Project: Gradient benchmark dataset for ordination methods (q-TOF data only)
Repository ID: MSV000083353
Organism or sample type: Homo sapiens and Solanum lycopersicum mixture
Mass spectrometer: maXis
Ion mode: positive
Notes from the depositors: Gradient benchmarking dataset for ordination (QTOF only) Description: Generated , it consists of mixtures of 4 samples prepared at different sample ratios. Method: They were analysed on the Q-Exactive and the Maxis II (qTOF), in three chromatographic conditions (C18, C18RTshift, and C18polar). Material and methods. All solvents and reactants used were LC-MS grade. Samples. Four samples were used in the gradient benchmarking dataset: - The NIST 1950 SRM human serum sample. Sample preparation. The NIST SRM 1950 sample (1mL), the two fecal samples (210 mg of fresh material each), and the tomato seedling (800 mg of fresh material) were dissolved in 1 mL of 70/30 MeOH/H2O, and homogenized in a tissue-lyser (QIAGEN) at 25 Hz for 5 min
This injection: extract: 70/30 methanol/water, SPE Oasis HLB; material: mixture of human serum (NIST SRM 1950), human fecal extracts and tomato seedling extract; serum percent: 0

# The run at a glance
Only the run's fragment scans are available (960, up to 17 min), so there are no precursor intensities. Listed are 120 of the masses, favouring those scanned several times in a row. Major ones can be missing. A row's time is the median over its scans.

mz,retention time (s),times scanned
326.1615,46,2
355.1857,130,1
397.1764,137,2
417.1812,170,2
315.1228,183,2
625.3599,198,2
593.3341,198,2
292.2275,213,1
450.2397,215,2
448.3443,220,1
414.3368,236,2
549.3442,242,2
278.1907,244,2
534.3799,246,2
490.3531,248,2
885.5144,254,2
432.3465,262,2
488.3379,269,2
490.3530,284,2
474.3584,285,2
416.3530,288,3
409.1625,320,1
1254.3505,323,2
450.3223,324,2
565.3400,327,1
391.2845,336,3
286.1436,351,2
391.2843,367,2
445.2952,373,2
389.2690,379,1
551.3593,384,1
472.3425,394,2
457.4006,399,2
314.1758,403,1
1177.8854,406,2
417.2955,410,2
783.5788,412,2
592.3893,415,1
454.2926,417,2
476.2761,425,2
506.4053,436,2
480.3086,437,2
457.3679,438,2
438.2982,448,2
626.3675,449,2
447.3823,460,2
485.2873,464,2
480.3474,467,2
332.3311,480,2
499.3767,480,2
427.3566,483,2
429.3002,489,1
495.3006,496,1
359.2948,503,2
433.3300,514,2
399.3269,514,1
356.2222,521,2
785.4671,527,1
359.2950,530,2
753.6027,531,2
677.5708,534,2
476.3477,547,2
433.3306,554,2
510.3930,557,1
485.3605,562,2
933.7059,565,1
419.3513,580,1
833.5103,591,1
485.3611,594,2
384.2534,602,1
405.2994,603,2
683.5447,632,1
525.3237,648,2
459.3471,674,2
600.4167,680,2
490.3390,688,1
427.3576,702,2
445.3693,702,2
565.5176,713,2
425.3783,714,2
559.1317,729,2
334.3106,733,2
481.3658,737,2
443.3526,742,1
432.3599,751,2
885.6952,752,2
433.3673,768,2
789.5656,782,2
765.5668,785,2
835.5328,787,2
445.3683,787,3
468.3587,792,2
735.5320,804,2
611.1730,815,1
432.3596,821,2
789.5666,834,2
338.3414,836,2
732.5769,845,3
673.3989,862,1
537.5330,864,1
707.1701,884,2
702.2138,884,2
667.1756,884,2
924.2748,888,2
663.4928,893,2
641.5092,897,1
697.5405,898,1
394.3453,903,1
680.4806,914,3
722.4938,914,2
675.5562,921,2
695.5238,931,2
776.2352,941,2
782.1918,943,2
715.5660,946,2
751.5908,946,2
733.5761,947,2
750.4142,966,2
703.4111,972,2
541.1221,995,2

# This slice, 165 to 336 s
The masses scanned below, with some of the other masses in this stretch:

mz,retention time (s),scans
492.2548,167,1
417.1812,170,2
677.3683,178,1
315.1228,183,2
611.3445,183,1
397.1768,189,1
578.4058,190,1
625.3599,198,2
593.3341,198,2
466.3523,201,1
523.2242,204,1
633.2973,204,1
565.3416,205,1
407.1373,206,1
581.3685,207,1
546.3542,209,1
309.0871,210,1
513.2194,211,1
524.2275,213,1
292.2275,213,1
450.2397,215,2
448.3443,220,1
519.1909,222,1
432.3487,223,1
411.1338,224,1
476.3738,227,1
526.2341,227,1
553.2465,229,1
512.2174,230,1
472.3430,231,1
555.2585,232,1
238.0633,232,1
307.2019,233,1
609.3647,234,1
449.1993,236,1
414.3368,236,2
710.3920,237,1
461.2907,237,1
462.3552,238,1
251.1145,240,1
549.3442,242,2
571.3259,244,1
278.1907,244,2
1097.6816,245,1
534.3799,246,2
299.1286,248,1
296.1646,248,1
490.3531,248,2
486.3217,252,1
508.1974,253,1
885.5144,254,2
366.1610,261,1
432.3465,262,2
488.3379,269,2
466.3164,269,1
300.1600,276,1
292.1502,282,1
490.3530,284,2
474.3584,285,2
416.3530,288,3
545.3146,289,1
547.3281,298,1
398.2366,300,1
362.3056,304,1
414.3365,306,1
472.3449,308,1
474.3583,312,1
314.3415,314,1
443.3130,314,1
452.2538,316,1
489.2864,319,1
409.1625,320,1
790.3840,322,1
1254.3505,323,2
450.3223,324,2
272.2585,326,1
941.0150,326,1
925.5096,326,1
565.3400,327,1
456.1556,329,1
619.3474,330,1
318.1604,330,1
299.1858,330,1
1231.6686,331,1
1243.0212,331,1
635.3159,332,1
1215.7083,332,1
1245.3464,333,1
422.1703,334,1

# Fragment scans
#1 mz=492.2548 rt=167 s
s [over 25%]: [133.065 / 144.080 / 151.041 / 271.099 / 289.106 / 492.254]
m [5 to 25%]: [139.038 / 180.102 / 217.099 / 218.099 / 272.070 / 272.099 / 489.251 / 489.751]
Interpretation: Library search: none. No formula scored well. By mass alone: 144.080 C10H10N+.

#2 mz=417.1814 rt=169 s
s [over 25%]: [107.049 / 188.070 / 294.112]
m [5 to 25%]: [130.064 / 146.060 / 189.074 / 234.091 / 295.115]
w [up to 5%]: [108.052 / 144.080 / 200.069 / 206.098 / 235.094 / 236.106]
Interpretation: Ion C25H25N2O4+, likely [M+H]+ of C25H24N2O4; structure open. Estimated probability 0.99.
Peaks:
m/z 107.049 C7H7O+
m/z 130.064 C9H8N+
m/z 146.060 C9H8NO+
m/z 188.070 C11H10NO2+
m/z 234.091 C16H12NO+ (C9H13NO3 lost)
m/z 294.112 C18H16NO3+ (C7H9NO lost)

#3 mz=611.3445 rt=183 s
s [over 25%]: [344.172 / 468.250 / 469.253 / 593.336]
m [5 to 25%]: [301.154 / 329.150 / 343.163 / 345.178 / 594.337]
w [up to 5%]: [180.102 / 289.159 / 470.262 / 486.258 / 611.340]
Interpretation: Ion C33H47N4O7+, likely [M+H]+ of C33H46N4O7; structure open. Estimated probability 0.99. Class: Tetrapyrroles and derivatives.
Peaks:
m/z 180.102 C10H14NO2+
m/z 301.154 C17H21N2O3+
m/z 329.150 C18H21N2O4+
m/z 343.163 C19H23N2O4+
m/z 344.172 C19H24N2O4+•
m/z 468.250 C31H34NO3+
m/z 470.262 C26H36N3O5+ (C7H11NO2 lost)
m/z 611.340 C33H47N4O7+ (precursor)
Candidates for C33H46N4O7 [M+H]+, with the chance of each:
CCC1C(C=C2NC(Cc3[nH]c(CC4NC(=O)C(C(C)O)=C4C)c(C)c3CCC(=O)O)=C(CCC(=O)O)C2C)NC(=O)C1C (0.06)
CC=C1C(O)NC(Cc2[nH]c(C=c3[nH]c(=C(O)C4NC(=O)C(C)C4CC)c(C)c3CCC(=O)O)c(CCC(=O)O)c2C)C1C (0.06)
something else (0.88)

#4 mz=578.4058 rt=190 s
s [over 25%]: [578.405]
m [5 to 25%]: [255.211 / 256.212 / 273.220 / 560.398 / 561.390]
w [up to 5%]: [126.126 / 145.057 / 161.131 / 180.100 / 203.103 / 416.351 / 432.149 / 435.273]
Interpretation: The ion is C33H56NO7+. Estimated probability 0.98. Class: Steroids and steroid derivatives.
Peaks:
m/z 161.131 C12H17+
m/z 255.211 C19H27+
m/z 273.220 C19H29O+
m/z 416.351 C27H46NO2+ (C6H10O5 lost)
m/z 435.273 C25H39O6+ (C8H17NO lost)
m/z 578.405 C33H56NO7+ (precursor)

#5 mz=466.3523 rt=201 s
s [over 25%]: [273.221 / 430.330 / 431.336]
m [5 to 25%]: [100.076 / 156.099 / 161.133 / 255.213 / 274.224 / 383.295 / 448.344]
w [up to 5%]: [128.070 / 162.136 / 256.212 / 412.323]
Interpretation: Ion C27H48NO5+, likely [M+H]+ of C27H47NO5; structure open. Estimated probability 0.95. Class: Steroids and steroid derivatives.
Peaks:
m/z 100.076 C5H10NO+
m/z 128.070 C6H10NO2+
m/z 161.133 C12H17+
m/z 273.221 C19H29O+ (C8H19NO4 lost)
m/z 383.295 C26H39O2+
m/z 430.330 C27H44NO3+ (2 H2O lost)

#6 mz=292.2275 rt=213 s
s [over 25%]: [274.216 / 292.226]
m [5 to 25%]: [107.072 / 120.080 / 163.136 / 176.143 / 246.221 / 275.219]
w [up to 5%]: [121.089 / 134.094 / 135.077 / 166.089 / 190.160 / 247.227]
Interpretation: Ion C18H30NO2+, likely [M+H]+ of C18H29NO2; structure open. Estimated probability 0.99.
Peaks:
m/z 120.080 C8H10N+ (C10H20O2 lost)
m/z 176.143 C12H18N+ (C6H12O2 lost)
m/z 246.221 C17H28N+ (CH2O2 lost)
m/z 274.216 C18H28NO+ (H2O lost)
m/z 292.226 C18H30NO2+ (precursor)

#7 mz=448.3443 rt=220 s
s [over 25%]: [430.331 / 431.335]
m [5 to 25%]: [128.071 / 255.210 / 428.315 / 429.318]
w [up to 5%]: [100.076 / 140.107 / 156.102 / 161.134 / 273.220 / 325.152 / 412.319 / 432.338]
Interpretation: The ion is C27H46NO4+. Estimated probability 1.00. Class: Steroids and steroid derivatives.
Peaks:
m/z 128.071 C6H10NO2+
m/z 255.210 C19H27+ (C8H19NO4 lost)
m/z 430.331 C27H44NO3+ (H2O lost)

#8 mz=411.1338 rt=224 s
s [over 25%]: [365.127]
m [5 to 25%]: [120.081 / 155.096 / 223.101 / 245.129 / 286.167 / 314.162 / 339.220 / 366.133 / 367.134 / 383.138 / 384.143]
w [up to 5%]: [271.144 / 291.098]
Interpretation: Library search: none. No formula scored well. Mass differences fit CO to 383.138, CH2O2 to 365.127. By mass alone: 120.081 C8H10N+.

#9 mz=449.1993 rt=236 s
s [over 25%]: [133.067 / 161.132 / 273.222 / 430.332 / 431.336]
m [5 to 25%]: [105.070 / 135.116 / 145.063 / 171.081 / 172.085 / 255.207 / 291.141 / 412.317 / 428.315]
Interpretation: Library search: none. No formula scored well. By mass alone: 161.132 C12H17+, 135.116 C10H15+, 105.070 C8H9+.

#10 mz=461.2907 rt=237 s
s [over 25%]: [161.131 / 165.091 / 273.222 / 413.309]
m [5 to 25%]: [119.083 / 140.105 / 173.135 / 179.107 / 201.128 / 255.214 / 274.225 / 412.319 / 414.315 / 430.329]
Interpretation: Ion formula probably C27H41O6+. Much of the strong signal is not assigned to this ion.

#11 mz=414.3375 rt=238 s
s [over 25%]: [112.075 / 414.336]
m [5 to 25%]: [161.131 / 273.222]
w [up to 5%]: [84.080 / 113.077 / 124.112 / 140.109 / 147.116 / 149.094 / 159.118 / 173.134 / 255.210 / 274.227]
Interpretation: The ion is C27H44NO2+. Estimated probability 0.99. Class: Steroids and steroid derivatives. May be an in-source fragment.
Peaks:
m/z 84.080 C5H10N+
m/z 112.075 C6H10NO+
m/z 124.112 C8H14N+
m/z 147.116 C11H15+
m/z 161.131 C12H17+
m/z 255.210 C19H27+ (C8H17NO2 lost)
m/z 273.222 C19H29O+ (C8H15NO lost)
m/z 414.336 C27H44NO2+ (precursor)

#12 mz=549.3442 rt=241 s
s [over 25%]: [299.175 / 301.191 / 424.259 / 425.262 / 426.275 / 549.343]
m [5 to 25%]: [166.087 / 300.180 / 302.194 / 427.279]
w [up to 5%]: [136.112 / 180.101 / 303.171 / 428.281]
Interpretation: Ion C32H45N4O4+, likely [M+H]+ of C32H44N4O4; structure open. Estimated probability 0.96. Class: Tetrapyrroles and derivatives.
Peaks:
m/z 299.175 C18H23N2O2+
m/z 301.191 C18H25N2O2+
m/z 424.259 C25H34N3O3+ (C7H11NO lost)
m/z 426.275 C25H36N3O3+ (C7H9NO lost)
m/z 549.343 C32H45N4O4+ (precursor)

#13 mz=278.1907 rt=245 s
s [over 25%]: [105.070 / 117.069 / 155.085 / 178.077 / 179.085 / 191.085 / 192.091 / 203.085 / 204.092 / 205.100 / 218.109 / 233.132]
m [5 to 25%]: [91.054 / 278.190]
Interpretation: The ion is C20H24N+. Estimated probability 1.00. Class: Dibenzocycloheptenes.
Peaks:
m/z 91.054 C7H7+ (C13H17N lost)
m/z 105.070 C8H9+ (C12H15N lost)
m/z 117.069 C9H9+ (C11H15N lost)
m/z 155.085 C12H11+ (C8H13N lost)
m/z 178.077 C14H10+•
m/z 179.085 C14H11+ (C6H13N lost)
m/z 191.085 C15H11+ (C5H13N lost)
m/z 204.092 C16H12+•
m/z 205.100 C16H13+ (C4H11N lost)
m/z 218.109 C17H14+•
m/z 233.132 C18H17+ (C2H7N lost)
m/z 278.190 C20H24N+ (precursor)

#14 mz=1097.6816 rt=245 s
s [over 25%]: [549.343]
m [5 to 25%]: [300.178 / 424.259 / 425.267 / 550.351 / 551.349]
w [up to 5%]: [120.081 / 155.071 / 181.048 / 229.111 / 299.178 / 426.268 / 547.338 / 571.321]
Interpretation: Comes out with scan 12, and together they fit one molecule, C32H44N4O4, as [M+H]+ there and [2M+H]+ here. So this ion is probably C64H89N8O8+.

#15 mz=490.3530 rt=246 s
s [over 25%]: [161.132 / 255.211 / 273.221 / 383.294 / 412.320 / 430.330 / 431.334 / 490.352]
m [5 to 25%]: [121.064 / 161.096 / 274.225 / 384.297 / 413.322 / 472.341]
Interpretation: Ion C29H48NO5+, likely [M+H]+ of C29H47NO5; structure open. Estimated probability 0.94. Class: Steroids and steroid derivatives.
Peaks:
m/z 121.064 C8H9O+
m/z 161.096 C11H13O+
m/z 161.132 C12H17+
m/z 255.211 C19H27+
m/z 273.221 C19H29O+
m/z 383.294 C26H39O2+ (C3H9NO3 lost)
m/z 412.320 C27H42NO2+ (C2H6O3 lost)
m/z 430.330 C27H44NO3+ (C2H4O2 lost)
m/z 472.341 C29H46NO4+ (H2O lost)
m/z 490.352 C29H48NO5+ (precursor)
Candidates for C29H47NO5 [M+H]+, with the chance of each:
CC(=O)OC1CC(CO)CNC12OC1CC3C4CCC5CC(O)CCC5(C)C4CCC3(C)C1C2C (in silico) (0.15)
CC(=O)OC1CCC2(C)C(CCC3C2CCC2(C)C3CC3OC4(NCC(CO)CC4O)C(C)C32)C1 (in silico) (0.03)
something else (0.82)

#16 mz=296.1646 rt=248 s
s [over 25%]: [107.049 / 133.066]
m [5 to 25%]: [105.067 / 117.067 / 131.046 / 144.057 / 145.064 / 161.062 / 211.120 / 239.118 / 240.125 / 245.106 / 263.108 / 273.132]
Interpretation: The ion is C19H22NO2+. Estimated probability 0.95.
Peaks:
m/z 107.049 C7H7O+ (C12H15NO lost)
m/z 144.057 C10H8O+•
m/z 145.064 C10H9O+ (C9H13NO lost)

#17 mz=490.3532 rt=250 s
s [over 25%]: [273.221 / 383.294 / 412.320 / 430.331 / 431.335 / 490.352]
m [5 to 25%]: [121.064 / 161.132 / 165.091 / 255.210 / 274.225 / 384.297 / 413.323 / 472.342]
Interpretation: Ion C29H48NO5+, likely [M+H]+ of C29H47NO5; structure open. Estimated probability 0.94. Class: Steroids and steroid derivatives.
Peaks:
m/z 121.064 C8H9O+
m/z 161.132 C12H17+
m/z 165.091 C10H13O2+
m/z 255.210 C19H27+
m/z 273.221 C19H29O+
m/z 383.294 C26H39O2+ (C3H9NO3 lost)
m/z 412.320 C27H42NO2+ (C2H6O3 lost)
m/z 430.331 C27H44NO3+ (C2H4O2 lost)
m/z 472.342 C29H46NO4+ (H2O lost)
m/z 490.352 C29H48NO5+ (precursor)
Candidates for C29H47NO5 [M+H]+, with the chance of each:
CC(=O)OC1CC(CO)CNC12OC1CC3C4CCC5CC(O)CCC5(C)C4CCC3(C)C1C2C (in silico) (0.15)
CC(=O)OC1CCC2(C)C(CCC3C2CCC2(C)C3CC3OC4(NCC(CO)CC4O)C(C)C32)C1 (in silico) (0.03)
something else (0.82)

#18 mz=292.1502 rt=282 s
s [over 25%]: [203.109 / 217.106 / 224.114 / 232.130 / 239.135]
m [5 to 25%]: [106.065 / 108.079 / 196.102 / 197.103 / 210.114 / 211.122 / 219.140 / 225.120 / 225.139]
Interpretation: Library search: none. Ranked ion formulas (unconfirmed): C11H22N3O6+ 0.10. By mass alone: 106.065 C7H8N+.

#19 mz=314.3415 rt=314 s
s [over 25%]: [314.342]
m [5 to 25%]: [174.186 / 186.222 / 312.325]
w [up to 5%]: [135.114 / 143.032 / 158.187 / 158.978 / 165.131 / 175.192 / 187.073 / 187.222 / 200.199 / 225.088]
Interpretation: The ion is C20H44NO+. This scan alone may not settle the call.

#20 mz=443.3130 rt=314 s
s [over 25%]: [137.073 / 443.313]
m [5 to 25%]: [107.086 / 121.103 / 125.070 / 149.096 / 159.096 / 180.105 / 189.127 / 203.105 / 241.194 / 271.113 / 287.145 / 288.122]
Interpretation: Ion formula probably C26H44NaO4+.

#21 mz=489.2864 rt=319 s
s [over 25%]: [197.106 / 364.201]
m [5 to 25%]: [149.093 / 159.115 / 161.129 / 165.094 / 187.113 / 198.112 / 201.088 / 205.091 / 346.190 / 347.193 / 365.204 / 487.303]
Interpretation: Ion formula probably C29H37N4O3+. Estimated probability 0.80.
Peaks:
m/z 197.106 C13H13N2+
m/z 346.190 C22H24N3O+ (C7H13NO2 lost)
m/z 364.201 C22H26N3O2+ (C7H11NO lost)

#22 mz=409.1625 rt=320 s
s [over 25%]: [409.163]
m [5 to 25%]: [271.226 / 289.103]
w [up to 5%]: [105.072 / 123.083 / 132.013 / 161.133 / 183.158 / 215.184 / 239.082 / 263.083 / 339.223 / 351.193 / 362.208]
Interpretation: Ion formula probably C22H26NaO6+. This ion alone may not settle the call.

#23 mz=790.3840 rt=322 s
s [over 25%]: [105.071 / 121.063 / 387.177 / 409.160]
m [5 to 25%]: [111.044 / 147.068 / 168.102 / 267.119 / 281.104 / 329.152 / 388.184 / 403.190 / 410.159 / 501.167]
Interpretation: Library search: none. No formula scored well. By mass alone: 168.102 C9H14NO2+, 111.044 C6H7O2+.

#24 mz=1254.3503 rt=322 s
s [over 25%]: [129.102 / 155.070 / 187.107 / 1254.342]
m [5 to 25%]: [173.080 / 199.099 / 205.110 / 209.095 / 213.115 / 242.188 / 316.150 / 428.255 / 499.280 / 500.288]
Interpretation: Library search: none. No formula scored well. By mass alone: 155.070 C8H11O3+, 129.102 C6H13N2O+.

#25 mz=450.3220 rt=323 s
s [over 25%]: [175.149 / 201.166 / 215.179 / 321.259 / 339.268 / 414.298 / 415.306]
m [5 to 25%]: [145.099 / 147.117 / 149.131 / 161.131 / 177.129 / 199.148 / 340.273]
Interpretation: Ion formula probably C26H44NO5+. May be an in-source fragment. Estimated probability 0.67.
Peaks:
m/z 147.117 C11H15+
m/z 149.131 C11H17+
m/z 199.148 C15H19+
m/z 215.179 C16H23+
m/z 339.268 C24H35O+
m/z 414.298 C26H40NO3+ (2 H2O lost)
m/z 415.306 C26H41NO3+•

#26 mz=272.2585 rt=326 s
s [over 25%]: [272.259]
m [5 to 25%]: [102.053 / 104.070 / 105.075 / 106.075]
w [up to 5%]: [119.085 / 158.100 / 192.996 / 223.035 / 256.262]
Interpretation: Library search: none. No formula scored well. By mass alone: 104.070 C4H10NO2+.

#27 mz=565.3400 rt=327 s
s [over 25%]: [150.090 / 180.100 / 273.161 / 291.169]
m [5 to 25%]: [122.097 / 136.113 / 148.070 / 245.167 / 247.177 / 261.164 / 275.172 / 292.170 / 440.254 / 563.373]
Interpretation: Ion formula probably C32H45N4O5+. This scan alone may not settle the call. Estimated probability 0.72.
Peaks:
m/z 136.113 C9H14N+
m/z 150.090 C7H10N4+•
m/z 180.100 C8H12N4O+•
m/z 261.164 C20H21+
m/z 291.169 C16H23N2O3+
m/z 440.254 C25H34N3O4+ (C7H11NO lost)

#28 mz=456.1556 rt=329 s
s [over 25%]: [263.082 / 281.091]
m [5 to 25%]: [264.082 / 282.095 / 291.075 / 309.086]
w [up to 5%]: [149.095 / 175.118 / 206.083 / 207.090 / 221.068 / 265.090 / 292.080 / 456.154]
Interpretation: Ion C26H22N3O5+, likely [M+H]+ of C26H21N3O5; structure open. Estimated probability 0.89.
Peaks:
m/z 263.082 C16H11N2O2+ (C10H11NO3 lost)
m/z 281.091 C16H13N2O3+ (C10H9NO2 lost)
m/z 291.075 C17H11N2O3+ (C9H11NO2 lost)
m/z 309.086 C17H13N2O4+ (C9H9NO lost)
m/z 456.154 C26H22N3O5+ (precursor)
Candidates for C26H21N3O5 [M+H]+, with the chance of each:
O=C(NC(Cc1ccccc1)C(=O)O)c1cc2c([nH]c3ccccc32)c(-c2ccc(CO)o2)n1 (in silico) (0.21)
something else (0.79)

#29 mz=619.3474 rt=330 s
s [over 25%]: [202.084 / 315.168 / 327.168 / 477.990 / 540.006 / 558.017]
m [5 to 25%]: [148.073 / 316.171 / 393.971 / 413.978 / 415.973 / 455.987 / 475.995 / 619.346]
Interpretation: Ion formula probably C33H48N4NaO6+. The call may need more than this one scan. Much of the strong signal is not assigned to this ion.

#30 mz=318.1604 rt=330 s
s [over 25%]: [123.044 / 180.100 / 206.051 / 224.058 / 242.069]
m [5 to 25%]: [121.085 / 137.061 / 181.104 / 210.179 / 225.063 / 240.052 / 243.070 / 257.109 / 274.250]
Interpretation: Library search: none. No formula scored well.

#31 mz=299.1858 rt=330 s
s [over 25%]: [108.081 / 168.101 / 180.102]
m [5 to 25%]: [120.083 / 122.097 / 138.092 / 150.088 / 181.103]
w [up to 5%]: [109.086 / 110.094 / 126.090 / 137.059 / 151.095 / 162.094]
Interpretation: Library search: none. No formula scored well. By mass alone: 138.092 C8H12NO+, 122.097 C8H12N+, 108.081 C7H10N+.

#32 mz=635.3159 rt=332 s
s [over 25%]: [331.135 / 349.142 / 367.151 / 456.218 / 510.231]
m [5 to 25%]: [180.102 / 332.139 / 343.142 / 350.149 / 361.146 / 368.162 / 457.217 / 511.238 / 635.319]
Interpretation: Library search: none. No formula scored well.

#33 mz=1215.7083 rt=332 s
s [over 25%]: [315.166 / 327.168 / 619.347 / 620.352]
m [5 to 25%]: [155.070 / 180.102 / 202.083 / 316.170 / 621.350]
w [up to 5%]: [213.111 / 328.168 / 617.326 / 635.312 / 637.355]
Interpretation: Ion formula probably C66H96N8NaO12+. Much of the strong signal is not assigned to this ion.

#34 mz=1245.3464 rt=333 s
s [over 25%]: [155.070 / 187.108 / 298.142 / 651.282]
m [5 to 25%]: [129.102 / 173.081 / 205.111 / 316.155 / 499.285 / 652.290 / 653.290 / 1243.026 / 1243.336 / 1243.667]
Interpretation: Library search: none. No formula scored well. By mass alone: 155.070 C8H11O3+, 129.102 C6H13N2O+.

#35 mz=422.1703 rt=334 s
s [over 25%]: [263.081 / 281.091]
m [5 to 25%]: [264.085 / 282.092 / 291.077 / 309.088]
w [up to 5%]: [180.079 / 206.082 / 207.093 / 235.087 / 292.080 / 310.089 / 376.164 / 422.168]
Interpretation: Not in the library, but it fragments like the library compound (CC(C)CC(NC(=O)c1cc(-c2ccccn2)nc2ccccc12)C(=O)O) offset by +58.0055 = +C2H2O2. Ion C23H24N3O5+, neutral C23H23N3O5. The formula is firmer than the structure.
Peaks:
m/z 263.081 C16H11N2O2+ (C7H13NO3 lost)
m/z 281.091 C16H13N2O3+ (C7H11NO2 lost)
m/z 309.088 C20H11N3O+•
m/z 376.164 C22H22N3O3+ (CH2O2 lost)
m/z 422.168 C23H24N3O5+ (precursor)

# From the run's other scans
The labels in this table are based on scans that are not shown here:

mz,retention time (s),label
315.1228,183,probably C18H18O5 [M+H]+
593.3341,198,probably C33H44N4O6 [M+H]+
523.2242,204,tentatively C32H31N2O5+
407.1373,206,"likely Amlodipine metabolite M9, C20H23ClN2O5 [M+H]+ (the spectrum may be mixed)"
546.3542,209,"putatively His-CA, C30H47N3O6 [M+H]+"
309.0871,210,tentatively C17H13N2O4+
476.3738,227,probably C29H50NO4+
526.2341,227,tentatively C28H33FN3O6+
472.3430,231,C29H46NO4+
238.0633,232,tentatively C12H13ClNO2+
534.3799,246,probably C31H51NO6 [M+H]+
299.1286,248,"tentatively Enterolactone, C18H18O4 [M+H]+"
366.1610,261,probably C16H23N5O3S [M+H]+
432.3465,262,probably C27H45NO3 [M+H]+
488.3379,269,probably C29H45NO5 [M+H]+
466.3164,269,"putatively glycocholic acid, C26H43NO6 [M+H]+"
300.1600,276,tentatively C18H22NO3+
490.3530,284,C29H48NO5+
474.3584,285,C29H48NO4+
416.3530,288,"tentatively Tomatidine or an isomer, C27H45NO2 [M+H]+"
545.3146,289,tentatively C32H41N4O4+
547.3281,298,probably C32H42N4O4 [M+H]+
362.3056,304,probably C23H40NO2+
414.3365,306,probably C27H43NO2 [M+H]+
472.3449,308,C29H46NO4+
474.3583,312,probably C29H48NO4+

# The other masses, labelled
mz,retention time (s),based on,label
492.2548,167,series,"probably an ethoxylated polymer, in a series 44.026 Da apart in neutral mass"
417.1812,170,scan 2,probably C25H24N2O4 [M+H]+
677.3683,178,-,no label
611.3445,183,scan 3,probably C33H46N4O7 [M+H]+
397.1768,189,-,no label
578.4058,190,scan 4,C33H56NO7+
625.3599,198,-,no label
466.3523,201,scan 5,probably C27H47NO5 [M+H]+
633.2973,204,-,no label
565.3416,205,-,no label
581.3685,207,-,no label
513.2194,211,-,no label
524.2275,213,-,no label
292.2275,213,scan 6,probably C18H29NO2 [M+H]+
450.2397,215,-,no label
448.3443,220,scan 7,C27H46NO4+
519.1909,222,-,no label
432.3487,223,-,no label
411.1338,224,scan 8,no label
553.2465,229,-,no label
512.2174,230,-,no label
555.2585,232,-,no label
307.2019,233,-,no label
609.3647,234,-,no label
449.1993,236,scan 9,no label
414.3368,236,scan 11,C27H44NO2+
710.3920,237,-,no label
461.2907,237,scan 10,tentatively C27H41O6+ (the spectrum may be mixed)
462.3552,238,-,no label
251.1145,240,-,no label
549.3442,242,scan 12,probably C32H44N4O4 [M+H]+
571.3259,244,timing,probably [M+Na]+ of the molecule that gives 549.3442 (C32H44N4O4)
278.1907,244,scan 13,C20H24N+
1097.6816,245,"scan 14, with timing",probably [2M+H]+ of the molecule that gives 549.3442 (C32H44N4O4)
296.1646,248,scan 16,C19H22NO2+
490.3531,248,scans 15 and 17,probably C29H47NO5 [M+H]+
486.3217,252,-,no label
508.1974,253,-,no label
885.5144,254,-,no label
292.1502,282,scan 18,no label
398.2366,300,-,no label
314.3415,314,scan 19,probably C20H44NO+
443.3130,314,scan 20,tentatively C26H44NaO4+
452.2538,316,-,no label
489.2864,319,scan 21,tentatively C29H37N4O3+
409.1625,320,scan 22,tentatively C22H26NaO6+
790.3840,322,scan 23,no label
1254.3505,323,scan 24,no label
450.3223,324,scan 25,tentatively C26H44NO5+
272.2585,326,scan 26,no label
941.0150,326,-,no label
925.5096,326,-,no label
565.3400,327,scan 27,tentatively C32H45N4O5+
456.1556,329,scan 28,probably C26H21N3O5 [M+H]+
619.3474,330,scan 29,tentatively C33H48N4NaO6+ (the spectrum may be mixed)
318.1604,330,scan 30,no label
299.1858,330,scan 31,no label
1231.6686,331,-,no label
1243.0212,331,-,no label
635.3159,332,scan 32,no label
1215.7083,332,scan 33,tentatively C66H96N8NaO12+ (the spectrum may be mixed)
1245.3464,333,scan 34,no label
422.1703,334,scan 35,C23H24N3O5+

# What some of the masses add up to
- At 242 s, 3 masses probably come from one molecule, C32H44N4O4: 549.3442 [M+H]+, 571.3259 [M+Na]+ and 1097.6816 [2M+H]+.